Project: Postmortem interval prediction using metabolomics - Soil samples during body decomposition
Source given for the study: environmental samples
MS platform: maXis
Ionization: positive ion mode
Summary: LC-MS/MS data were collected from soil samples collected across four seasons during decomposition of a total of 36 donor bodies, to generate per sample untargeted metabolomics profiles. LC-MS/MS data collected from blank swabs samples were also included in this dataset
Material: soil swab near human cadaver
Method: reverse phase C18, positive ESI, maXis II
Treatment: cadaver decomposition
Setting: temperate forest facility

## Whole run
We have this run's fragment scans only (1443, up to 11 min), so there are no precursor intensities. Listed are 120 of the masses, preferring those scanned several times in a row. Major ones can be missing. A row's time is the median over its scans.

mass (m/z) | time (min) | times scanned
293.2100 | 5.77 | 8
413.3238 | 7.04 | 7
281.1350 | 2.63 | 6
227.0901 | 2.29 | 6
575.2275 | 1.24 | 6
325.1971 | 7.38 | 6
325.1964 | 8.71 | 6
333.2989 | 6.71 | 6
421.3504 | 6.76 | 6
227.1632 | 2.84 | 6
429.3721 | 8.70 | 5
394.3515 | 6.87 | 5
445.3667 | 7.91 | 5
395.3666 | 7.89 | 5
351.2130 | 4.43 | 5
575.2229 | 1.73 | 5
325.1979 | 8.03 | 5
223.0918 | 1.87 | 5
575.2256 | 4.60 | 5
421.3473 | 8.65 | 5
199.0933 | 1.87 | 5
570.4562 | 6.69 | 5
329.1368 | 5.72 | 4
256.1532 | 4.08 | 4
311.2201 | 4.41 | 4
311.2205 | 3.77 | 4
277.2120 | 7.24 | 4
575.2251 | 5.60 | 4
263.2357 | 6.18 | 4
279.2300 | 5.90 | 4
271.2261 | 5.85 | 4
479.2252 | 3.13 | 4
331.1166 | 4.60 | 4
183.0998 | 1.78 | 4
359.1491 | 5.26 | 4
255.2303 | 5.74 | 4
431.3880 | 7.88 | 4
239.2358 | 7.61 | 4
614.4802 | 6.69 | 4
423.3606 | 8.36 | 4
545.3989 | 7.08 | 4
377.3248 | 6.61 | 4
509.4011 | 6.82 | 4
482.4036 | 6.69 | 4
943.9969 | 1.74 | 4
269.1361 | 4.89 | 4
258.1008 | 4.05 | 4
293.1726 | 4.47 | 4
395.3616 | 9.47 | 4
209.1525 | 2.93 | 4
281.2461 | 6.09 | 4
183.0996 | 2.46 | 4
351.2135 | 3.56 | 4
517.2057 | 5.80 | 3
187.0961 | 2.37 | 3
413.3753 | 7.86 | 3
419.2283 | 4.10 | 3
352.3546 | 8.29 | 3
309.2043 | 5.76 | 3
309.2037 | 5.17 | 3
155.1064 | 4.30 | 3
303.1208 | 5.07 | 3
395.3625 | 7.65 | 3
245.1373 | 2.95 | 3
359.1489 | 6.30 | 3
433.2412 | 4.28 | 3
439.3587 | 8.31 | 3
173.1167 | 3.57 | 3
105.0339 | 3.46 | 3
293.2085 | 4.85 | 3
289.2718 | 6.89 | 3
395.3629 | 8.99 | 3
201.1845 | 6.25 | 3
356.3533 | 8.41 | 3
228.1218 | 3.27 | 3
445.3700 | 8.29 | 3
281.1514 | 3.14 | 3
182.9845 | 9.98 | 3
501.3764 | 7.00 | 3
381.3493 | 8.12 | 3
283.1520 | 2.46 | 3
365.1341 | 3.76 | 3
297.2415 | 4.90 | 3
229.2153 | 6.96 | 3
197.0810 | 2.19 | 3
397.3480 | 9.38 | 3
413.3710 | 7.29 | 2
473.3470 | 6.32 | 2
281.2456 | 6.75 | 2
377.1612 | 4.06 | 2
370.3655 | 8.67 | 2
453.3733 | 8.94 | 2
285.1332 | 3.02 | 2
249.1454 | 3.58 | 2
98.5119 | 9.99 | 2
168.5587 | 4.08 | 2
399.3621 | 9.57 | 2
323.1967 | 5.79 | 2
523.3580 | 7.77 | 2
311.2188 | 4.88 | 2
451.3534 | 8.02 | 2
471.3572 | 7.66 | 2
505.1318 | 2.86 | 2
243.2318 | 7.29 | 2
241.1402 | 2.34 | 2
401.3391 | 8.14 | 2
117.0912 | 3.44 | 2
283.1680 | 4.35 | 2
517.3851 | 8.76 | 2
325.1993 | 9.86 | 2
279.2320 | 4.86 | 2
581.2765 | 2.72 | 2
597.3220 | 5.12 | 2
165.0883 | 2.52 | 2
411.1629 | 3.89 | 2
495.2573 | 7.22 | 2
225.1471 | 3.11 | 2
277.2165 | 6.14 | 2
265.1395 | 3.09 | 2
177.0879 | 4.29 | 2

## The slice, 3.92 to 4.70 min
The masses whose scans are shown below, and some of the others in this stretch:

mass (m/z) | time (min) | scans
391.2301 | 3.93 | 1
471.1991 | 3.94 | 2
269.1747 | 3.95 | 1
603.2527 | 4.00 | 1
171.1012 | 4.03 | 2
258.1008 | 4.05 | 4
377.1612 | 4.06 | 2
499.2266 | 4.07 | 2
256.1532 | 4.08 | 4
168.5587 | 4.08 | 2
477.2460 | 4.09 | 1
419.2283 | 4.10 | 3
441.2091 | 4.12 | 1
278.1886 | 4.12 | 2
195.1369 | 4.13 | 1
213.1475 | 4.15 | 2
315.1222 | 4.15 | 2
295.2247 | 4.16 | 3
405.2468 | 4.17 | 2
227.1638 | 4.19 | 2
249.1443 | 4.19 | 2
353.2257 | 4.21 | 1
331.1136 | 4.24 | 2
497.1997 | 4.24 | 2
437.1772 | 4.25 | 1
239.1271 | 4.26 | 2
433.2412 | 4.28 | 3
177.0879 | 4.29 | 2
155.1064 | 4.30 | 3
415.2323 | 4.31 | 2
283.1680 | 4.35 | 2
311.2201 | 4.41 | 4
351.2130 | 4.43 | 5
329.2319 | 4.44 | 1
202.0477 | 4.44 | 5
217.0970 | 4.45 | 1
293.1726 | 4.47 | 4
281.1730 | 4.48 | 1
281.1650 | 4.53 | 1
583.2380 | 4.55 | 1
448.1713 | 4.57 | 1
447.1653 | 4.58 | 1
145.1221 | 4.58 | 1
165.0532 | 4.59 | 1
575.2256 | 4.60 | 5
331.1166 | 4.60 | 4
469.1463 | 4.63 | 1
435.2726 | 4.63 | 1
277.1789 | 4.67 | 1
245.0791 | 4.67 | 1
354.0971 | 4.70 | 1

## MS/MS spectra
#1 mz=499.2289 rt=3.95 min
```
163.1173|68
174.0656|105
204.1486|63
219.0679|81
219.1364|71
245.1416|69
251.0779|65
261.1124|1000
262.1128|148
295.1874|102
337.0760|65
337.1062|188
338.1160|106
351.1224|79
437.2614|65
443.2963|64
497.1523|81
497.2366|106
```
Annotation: Likely formula C13H18O4 ([2M+Na]+, ion C26H36NaO8+). Likely class: Benzene and substituted derivatives. This ion alone may not settle the call.
Peaks:
- 351.1224 C19H20NaO5+
- 337.1062 C18H18NaO5+
- 251.0779 C9H15O8+

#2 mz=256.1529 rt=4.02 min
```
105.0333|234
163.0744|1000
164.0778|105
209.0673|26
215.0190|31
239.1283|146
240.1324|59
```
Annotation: Comes out with scan 1, and together they fit one molecule, C13H18O4, as [2M+Na]+ there and [M+NH4]+ here. That would make the ion C13H22NO4+.
Peaks:
- 239.1283 C13H19O4+
- 163.0744 C10H11O2+
- 105.0333 C7H5O+
Candidates for C13H18O4 [M+NH4]+, with the chance of each:
- 1-(2-hydroxypropoxy)propan-2-yl benzoate, CC(O)COCC(C)OC(=O)c1ccccc1: 0.28
- 1-(1-hydroxypropan-2-yloxy)propan-2-yl benzoate, CC(CO)OCC(C)OC(=O)c1ccccc1: 0.09
- 2-(2-hydroxypropoxy)propyl benzoate, CC(O)COC(C)COC(=O)c1ccccc1: 0.07
- 2-(1-hydroxypropan-2-yloxy)propyl benzoate, CC(CO)OC(C)COC(=O)c1ccccc1: 0.03
- none of these: 0.53

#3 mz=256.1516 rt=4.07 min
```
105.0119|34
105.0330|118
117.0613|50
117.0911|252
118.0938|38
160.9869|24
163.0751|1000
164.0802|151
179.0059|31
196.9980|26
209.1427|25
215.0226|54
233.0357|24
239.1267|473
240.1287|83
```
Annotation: Appears at about the same time as scan 1, and the two masses fit one molecule, C13H18O4, as [2M+Na]+ there and [M+NH4]+ here. That would make the ion C13H22NO4+.
Peaks:
- 239.1267 C13H19O4+
- 163.0751 C10H11O2+
- 117.0911 C6H13O2+
- 105.0330 C7H5O+

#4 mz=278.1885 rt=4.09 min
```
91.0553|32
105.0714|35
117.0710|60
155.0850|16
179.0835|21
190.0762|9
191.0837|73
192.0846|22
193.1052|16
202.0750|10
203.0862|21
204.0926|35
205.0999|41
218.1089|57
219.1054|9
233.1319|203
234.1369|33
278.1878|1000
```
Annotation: The ion is C20H24N+. Likely class: Dibenzocycloheptenes.
Peaks:
- 278.1878 precursor
- 233.1319 C18H17+
- 205.0999 C16H13+
- 191.0837 C15H11+
- 179.0835 C14H11+
- 155.0850 C12H11+
- 117.0710 C9H9+
- 105.0714 C8H9+
- 91.0553 C7H7+

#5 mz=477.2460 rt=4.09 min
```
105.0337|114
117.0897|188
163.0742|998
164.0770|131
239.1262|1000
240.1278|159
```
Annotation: Elutes with scan 1, and together they fit one molecule, C13H18O4, as [2M+Na]+ there and [2M+H]+ here. That would make the ion C26H37O8+.
Peaks:
- 239.1262 C13H19O4+
- 163.0742 C10H11O2+
- 117.0897 C6H13O2+
- 105.0337 C7H5O+

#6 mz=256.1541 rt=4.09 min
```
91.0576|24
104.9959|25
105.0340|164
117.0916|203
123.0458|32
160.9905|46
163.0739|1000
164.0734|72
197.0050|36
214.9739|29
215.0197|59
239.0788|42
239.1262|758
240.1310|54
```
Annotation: Appears at about the same time as scan 1, and the two masses fit one molecule, C13H18O4, as [2M+Na]+ there and [M+NH4]+ here. That would make the ion C13H22NO4+.
Peaks:
- 239.1262 C13H19O4+
- 163.0739 C10H11O2+
- 117.0916 C6H13O2+
- 105.0340 C7H5O+

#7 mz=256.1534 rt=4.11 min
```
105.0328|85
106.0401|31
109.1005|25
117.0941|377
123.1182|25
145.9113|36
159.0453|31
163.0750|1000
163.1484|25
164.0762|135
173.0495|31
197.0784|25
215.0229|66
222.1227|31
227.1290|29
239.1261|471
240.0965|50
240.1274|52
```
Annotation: Appears at about the same time as scan 1, and together they fit one molecule, C13H18O4, as [2M+Na]+ there and [M+NH4]+ here. So this ion is probably C13H22NO4+.
Peaks:
- 239.1261 C13H19O4+
- 163.0750 C10H11O2+
- 105.0328 C7H5O+

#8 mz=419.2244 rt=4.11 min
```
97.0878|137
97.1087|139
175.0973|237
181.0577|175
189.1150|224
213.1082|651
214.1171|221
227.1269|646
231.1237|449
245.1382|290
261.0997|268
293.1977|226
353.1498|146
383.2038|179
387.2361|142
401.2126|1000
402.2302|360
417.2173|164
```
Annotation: Best ion formula, uncertain: C20H35O9+.
Peaks:
- 401.2126 C20H33O8+
- 383.2038 C20H31O7+
- 293.1977 C14H29O6+
- 261.0997 C11H17O7+
- 245.1382 C12H21O5+
- 231.1237 C11H19O5+
- 227.1269 C12H19O4+
- 175.0973 C8H15O4+

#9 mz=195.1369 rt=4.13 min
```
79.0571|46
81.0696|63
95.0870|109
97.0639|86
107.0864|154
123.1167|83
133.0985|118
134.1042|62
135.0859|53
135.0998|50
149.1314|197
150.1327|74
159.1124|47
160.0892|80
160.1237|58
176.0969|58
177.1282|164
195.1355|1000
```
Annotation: The ion is C12H19O2+.
Peaks:
- 177.1282 C12H17O+
- 149.1314 C11H17+
- 123.1167 C9H15+
- 107.0864 C8H11+
- 97.0639 C6H9O+
- 95.0870 C7H11+
- 81.0696 C6H9+
Candidates for C12H18O2 [M+H]+, with the chance of each:
- Sedanolide, CCCCC1OC(=O)C2=CCCCC21: 0.24
- 3-butyl-3a,4,7,7a-tetrahydro-3H-2-benzofuran-1-one, CCCCC1OC(=O)C2CC=CCC12: 0.10
- 3-butyl-5,6,7,7a-tetrahydro-3H-2-benzofuran-1-one, CCCCC1OC(=O)C2CCCC=C12: 0.09
- CCCCC1OC(=O)C2CCC=CC12 (in silico): 0.03
- none of these: 0.54

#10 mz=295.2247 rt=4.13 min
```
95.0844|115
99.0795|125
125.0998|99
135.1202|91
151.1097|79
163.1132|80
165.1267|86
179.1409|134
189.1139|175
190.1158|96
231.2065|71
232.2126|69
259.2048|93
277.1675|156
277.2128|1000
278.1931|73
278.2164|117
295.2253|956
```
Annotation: The ion is C18H31O3+. Likely class: Fatty Acyls.
Peaks:
- 295.2253 precursor
- 277.2128 C18H29O2+
- 259.2048 C18H27O+
- 179.1409 C12H19O+
- 165.1267 C11H17O+
- 163.1132 C11H15O+
- 99.0795 C6H11O+
- 95.0844 C7H11+

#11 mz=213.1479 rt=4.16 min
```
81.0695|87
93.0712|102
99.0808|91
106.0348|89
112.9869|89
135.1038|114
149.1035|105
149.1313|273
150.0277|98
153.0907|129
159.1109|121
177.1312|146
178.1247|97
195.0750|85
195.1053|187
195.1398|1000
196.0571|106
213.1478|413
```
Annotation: The ion is C12H21O3+.
Peaks:
- 213.1478 precursor
- 195.1398 C12H19O2+
- 153.0907 C9H13O2+
- 149.1313 C11H17+
- 99.0808 C6H11O+
- 93.0712 C7H9+
- 81.0695 C6H9+

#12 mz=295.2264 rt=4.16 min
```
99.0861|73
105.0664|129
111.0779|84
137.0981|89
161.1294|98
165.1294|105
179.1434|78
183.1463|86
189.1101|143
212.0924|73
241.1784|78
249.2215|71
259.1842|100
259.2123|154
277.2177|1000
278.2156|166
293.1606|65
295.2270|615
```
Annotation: The ion is C18H31O3+.
Peaks:
- 295.2270 precursor
- 277.2177 C18H29O2+
- 249.2215 C17H29O+
- 241.1784 C14H25O3+
- 179.1434 C12H19O+
Candidates for C18H30O3 [M+H]+, with the chance of each:
- 8-(5-hexylfuran-2-yl)octanoic acid, CCCCCCc1ccc(CCCCCCCC(=O)O)o1: 0.07
- none of these: 0.93

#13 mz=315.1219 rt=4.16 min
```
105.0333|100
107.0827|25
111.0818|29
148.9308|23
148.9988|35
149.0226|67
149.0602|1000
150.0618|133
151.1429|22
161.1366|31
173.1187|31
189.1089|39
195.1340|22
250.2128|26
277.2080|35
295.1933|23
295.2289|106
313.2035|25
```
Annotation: Likely Diethylene glycol dibenzoate, O=C(OCCOCCOC(=O)c1ccccc1)c1ccccc1 (C18H18O5, [M+H]+). A better scan would help confirm this.
Peaks:
- 149.0602 C9H9O2+ (*CCOC(=O)c1ccccc1)
- 149.0226 C8H5O3+
- 105.0333 C7H5O+ benzoyl
Candidates for C18H18O5 [M+H]+, with the chance of each:
- Diethylene glycol dibenzoate, O=C(OCCOCCOC(=O)c1ccccc1)c1ccccc1: 0.86
- none of these: 0.14

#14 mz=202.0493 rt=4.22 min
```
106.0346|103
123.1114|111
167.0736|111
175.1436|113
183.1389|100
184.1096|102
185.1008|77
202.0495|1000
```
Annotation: Best ion formula, uncertain: C9H9NNaO3+. This ion alone may not settle the call.

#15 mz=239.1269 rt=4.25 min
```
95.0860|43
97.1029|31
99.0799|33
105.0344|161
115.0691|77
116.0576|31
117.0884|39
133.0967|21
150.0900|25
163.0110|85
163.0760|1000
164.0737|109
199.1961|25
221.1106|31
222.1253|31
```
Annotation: Likely formula C13H18O4 ([M+H]+, ion C13H19O4+). Likely class: Benzene and substituted derivatives.
Peaks:
- 163.0760 C10H11O2+
- 105.0344 C7H5O+
- 95.0860 C7H11+

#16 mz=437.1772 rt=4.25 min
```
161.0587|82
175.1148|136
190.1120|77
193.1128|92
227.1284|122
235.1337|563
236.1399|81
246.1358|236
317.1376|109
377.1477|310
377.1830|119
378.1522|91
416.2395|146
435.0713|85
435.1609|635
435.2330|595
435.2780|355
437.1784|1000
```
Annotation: Best ion formula, uncertain: C20H30NaO9+. A better scan would help confirm this.

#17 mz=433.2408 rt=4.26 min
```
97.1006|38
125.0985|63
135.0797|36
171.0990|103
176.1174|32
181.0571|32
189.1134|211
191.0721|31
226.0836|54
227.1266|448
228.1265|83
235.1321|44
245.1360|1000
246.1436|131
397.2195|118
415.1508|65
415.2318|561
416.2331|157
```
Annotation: Best ion formula, uncertain: C21H37O9+.
Peaks:
- 415.2318 C21H35O8+
- 397.2195 C21H33O7+
- 245.1360 C12H21O5+
- 235.1321 C14H19O3+
- 227.1266 C12H19O4+
- 189.1134 C9H17O4+

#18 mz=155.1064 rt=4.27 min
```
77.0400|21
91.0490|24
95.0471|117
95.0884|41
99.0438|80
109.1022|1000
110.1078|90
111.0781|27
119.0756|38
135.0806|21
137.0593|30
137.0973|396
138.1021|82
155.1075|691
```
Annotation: Likely formula C9H14O2 ([M+H]+, ion C9H15O2+).
Peaks:
- 155.1075 precursor
- 137.0973 C9H13O+
- 109.1022 C8H13+
- 99.0438 C5H7O2+
Candidates for C9H14O2 [M+H]+, with the chance of each:
- 2-nonen-4-olide, CCCCCC1C=CC(=O)O1: 0.43
- 2-butan-2-yl-2,3-dihydropyran-6-one, CCC(C)C1CC=CC(=O)O1: 0.05
- 2-butyl-3-methyl-2H-furan-5-one, CCCCC1OC(=O)C=C1C: 0.03
- none of these: 0.49

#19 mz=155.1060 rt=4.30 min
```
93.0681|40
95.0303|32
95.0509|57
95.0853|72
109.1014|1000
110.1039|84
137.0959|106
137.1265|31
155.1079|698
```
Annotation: Likely formula C9H14O2 ([M+H]+, ion C9H15O2+).
Peaks:
- 155.1079 precursor
- 137.0959 C9H13O+
- 109.1014 C8H13+
- 95.0853 C7H11+
- 95.0509 C6H7O+
- 93.0681 C7H9+
Candidates for C9H14O2 [M+H]+, with the chance of each:
- 2-nonen-4-olide, CCCCCC1C=CC(=O)O1: 0.43
- 2-butan-2-yl-2,3-dihydropyran-6-one, CCC(C)C1CC=CC(=O)O1: 0.05
- 2-butyl-3-methyl-2H-furan-5-one, CCCCC1OC(=O)C=C1C: 0.03
- none of these: 0.49

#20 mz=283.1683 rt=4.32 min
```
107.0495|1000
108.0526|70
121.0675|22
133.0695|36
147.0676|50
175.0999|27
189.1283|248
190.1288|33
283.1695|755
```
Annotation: Best ion formula, uncertain: C19H23O2+. A better scan would help confirm this.
Peaks:
- 283.1695 precursor
- 189.1283 C13H17O+
- 107.0495 C7H7O+

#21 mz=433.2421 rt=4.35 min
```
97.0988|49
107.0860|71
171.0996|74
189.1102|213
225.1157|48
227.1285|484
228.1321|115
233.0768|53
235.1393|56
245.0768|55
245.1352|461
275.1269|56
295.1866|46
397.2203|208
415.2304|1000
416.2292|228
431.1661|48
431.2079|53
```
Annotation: Best ion formula, uncertain: C21H37O9+.
Peaks:
- 415.2304 C21H35O8+
- 397.2203 C21H33O7+
- 227.1285 C12H19O4+
- 189.1102 C9H17O4+
- 171.0996 C9H15O3+
- 107.0860 C8H11+

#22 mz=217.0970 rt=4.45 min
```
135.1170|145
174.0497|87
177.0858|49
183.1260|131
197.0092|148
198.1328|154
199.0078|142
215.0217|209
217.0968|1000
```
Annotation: Best ion formula, uncertain: C12H13N2O2+. A better scan would help confirm this.

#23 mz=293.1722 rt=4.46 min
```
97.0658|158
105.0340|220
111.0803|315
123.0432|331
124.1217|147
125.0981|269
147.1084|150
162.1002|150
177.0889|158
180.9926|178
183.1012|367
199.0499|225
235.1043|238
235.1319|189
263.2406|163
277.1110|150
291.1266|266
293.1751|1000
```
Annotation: Formula candidates: C17H25O4+, score 0.13.

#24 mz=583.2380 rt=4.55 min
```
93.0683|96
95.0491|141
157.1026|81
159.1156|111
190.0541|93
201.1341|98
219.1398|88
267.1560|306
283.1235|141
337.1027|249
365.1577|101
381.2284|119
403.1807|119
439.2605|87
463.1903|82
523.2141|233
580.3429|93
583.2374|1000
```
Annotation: Losses from the precursor: C2H4O2 to 523.2141, C6H12O6 to 403.1807. Formula candidates: C26H39N4O9S+, score 0.13.

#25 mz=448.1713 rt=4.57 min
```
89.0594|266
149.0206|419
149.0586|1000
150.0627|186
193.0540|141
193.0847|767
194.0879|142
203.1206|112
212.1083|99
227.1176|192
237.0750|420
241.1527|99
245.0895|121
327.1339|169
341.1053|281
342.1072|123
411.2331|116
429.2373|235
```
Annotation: Fragments with one fitting formula: 89.0594 C4H9O2+. Possible markers: 89.0594 (polyethylene glycol unit). Formula candidates: C21H26N3O8+, score 0.11.

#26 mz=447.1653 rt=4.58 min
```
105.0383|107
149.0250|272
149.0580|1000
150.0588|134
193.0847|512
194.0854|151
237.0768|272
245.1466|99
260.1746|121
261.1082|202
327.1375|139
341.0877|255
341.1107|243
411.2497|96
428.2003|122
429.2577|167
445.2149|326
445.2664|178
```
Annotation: Likely formula C23H26O9 ([M+H]+, ion C23H27O9+). Likely class: Benzene and substituted derivatives. A better scan would help confirm this.
Peaks:
- 341.0877 C15H17O9+
- 237.0768 C12H13O5+
- 193.0847 C11H13O3+
- 149.0580 C9H9O2+
- 149.0250 C8H5O3+
Candidates for C23H26O9 [M+H]+, with the chance of each:
- O=C(OCCOCCOC(=O)c1ccccc1C(=O)OCCOCCO)c1ccccc1 (in silico): 0.20
- none of these: 0.80

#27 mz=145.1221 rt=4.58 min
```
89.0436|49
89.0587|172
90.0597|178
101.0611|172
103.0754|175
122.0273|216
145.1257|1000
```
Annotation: Losses from the precursor: C3H6 to 103.0754, C4H8 to 89.0587. Fragments with one fitting formula: 89.0587 C4H9O2+. Possible markers: 89.0587 (polyethylene glycol unit).

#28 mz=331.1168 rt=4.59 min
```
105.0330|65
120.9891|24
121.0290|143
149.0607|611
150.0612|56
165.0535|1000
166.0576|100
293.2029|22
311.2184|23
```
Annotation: Likely formula C18H18O6 ([M+H]+, ion C18H19O6+). Likely class: Benzene and substituted derivatives. A better scan would help confirm this.
Peaks:
- 165.0535 C9H9O3+
- 149.0607 C9H9O2+
- 121.0290 C7H5O2+
- 105.0330 C7H5O+
Candidates for C18H18O6 [M+H]+, with the chance of each:
- O=C(OCCOCCOC(=O)c1ccc(O)cc1)c1ccccc1 (in silico): 0.07
- O=C(OCCOCCOC(=O)c1ccccc1O)c1ccccc1 (in silico): 0.04
- none of these: 0.89

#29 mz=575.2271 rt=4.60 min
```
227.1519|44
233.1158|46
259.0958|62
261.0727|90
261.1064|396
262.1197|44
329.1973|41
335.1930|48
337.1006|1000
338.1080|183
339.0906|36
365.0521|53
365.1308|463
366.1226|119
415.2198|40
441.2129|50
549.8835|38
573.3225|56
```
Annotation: Likely formula C31H36O9 ([M+Na]+, ion C31H36NaO9+). A better scan would help confirm this.
Peaks:
- 415.2198 C26H32NaO3+
- 337.1006 C18H18NaO5+
- 329.1973 C17H29O6+

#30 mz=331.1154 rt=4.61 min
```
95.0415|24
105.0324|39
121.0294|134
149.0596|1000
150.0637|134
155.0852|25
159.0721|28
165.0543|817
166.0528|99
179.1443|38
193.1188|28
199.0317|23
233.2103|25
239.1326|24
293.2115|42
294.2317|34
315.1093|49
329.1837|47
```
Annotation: Likely formula C18H18O6 ([M+H]+, ion C18H19O6+). Likely class: Benzene and substituted derivatives.
Peaks:
- 165.0543 C9H9O3+
- 149.0596 C9H9O2+
- 121.0294 C7H5O2+
Candidates for C18H18O6 [M+H]+, with the chance of each:
- O=C(OCCOCCOC(=O)c1ccc(O)cc1)c1ccccc1 (in silico): 0.16
- O=C(OCCOCCOC(=O)c1ccccc1O)c1ccccc1 (in silico): 0.03
- none of these: 0.81

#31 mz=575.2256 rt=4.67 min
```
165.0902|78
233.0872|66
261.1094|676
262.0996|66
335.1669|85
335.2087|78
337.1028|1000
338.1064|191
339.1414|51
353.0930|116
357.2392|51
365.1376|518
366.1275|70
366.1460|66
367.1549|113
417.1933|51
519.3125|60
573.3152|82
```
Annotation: Likely formula C31H36O9 ([M+Na]+, ion C31H36NaO9+). A better scan would help confirm this.
Peaks:
- 417.1933 C23H29O7+
- 337.1028 C18H18NaO5+

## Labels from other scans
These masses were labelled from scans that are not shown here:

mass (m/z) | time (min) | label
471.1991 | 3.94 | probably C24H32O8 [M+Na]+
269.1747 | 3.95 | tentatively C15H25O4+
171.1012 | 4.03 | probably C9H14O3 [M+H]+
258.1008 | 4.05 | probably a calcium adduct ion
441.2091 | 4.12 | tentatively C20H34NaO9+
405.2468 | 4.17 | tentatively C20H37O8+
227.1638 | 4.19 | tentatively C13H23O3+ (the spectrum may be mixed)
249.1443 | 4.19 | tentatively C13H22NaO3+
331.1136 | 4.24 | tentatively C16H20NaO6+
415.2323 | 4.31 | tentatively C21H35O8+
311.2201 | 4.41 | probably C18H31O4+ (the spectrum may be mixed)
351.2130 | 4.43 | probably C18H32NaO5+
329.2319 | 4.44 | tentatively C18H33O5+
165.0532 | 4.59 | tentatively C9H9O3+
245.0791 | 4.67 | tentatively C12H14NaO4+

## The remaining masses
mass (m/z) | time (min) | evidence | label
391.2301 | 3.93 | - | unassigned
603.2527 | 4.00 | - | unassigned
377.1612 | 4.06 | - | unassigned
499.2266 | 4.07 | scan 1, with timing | probably [2M+Na]+ of the molecule that gives 256.1532 (C13H18O4)
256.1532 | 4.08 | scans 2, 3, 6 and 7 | probably C13H18O4 [M+NH4]+
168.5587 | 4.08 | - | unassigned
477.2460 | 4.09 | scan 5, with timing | probably [2M+H]+ of the molecule that gives 256.1532 (C13H18O4)
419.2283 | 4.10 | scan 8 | tentatively C20H35O9+
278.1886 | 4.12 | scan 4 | C20H24N+
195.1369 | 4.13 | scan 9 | C12H19O2+
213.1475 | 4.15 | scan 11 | C12H21O3+
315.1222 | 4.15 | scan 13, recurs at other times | likely Diethylene glycol dibenzoate, C18H18O5 [M+H]+, usually a lab contaminant (perhaps background, or a peak's tail)
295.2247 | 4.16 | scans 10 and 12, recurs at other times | C18H31O3+ (perhaps background, or a peak's tail)
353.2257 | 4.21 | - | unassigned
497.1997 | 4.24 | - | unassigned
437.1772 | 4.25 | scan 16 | tentatively C20H30NaO9+
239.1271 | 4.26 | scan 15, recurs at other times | probably C13H18O4 [M+H]+ (perhaps background, or a peak's tail)
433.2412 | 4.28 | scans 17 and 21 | tentatively C21H37O9+
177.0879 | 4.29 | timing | probably [M+Na]+ of the molecule that gives 155.1064 (C9H14O2)
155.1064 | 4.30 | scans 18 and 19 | probably C9H14O2 [M+H]+
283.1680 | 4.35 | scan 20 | tentatively C19H23O2+
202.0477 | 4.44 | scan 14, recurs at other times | tentatively C9H9NNaO3+ (perhaps background, or a peak's tail)
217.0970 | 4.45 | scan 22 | tentatively C12H13N2O2+
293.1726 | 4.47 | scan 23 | unassigned
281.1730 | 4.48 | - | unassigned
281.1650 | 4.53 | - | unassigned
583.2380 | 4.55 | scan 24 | unassigned
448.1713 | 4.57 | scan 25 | unassigned
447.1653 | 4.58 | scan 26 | probably C23H26O9 [M+H]+
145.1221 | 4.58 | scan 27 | unassigned
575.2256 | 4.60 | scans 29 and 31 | probably C31H36O9 [M+Na]+
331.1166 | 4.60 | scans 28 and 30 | probably C18H18O6 [M+H]+
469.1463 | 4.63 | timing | probably [M+Na]+ of the molecule that gives 447.1653 (C23H26O9)
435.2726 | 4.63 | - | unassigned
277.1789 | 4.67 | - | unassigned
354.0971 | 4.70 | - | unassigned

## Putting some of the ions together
- At 4.08 min, 3 masses probably come from one molecule, C13H18O4: 256.1532 [M+NH4]+, 477.2460 [2M+H]+ and 499.2266 [2M+Na]+.
- At 4.30 min, 2 masses probably come from one molecule, C9H14O2: 155.1064 [M+H]+ and 177.0879 [M+Na]+.
- At 4.58 min, 2 masses probably come from one molecule, C23H26O9: 447.1653 [M+H]+ and 469.1463 [M+Na]+.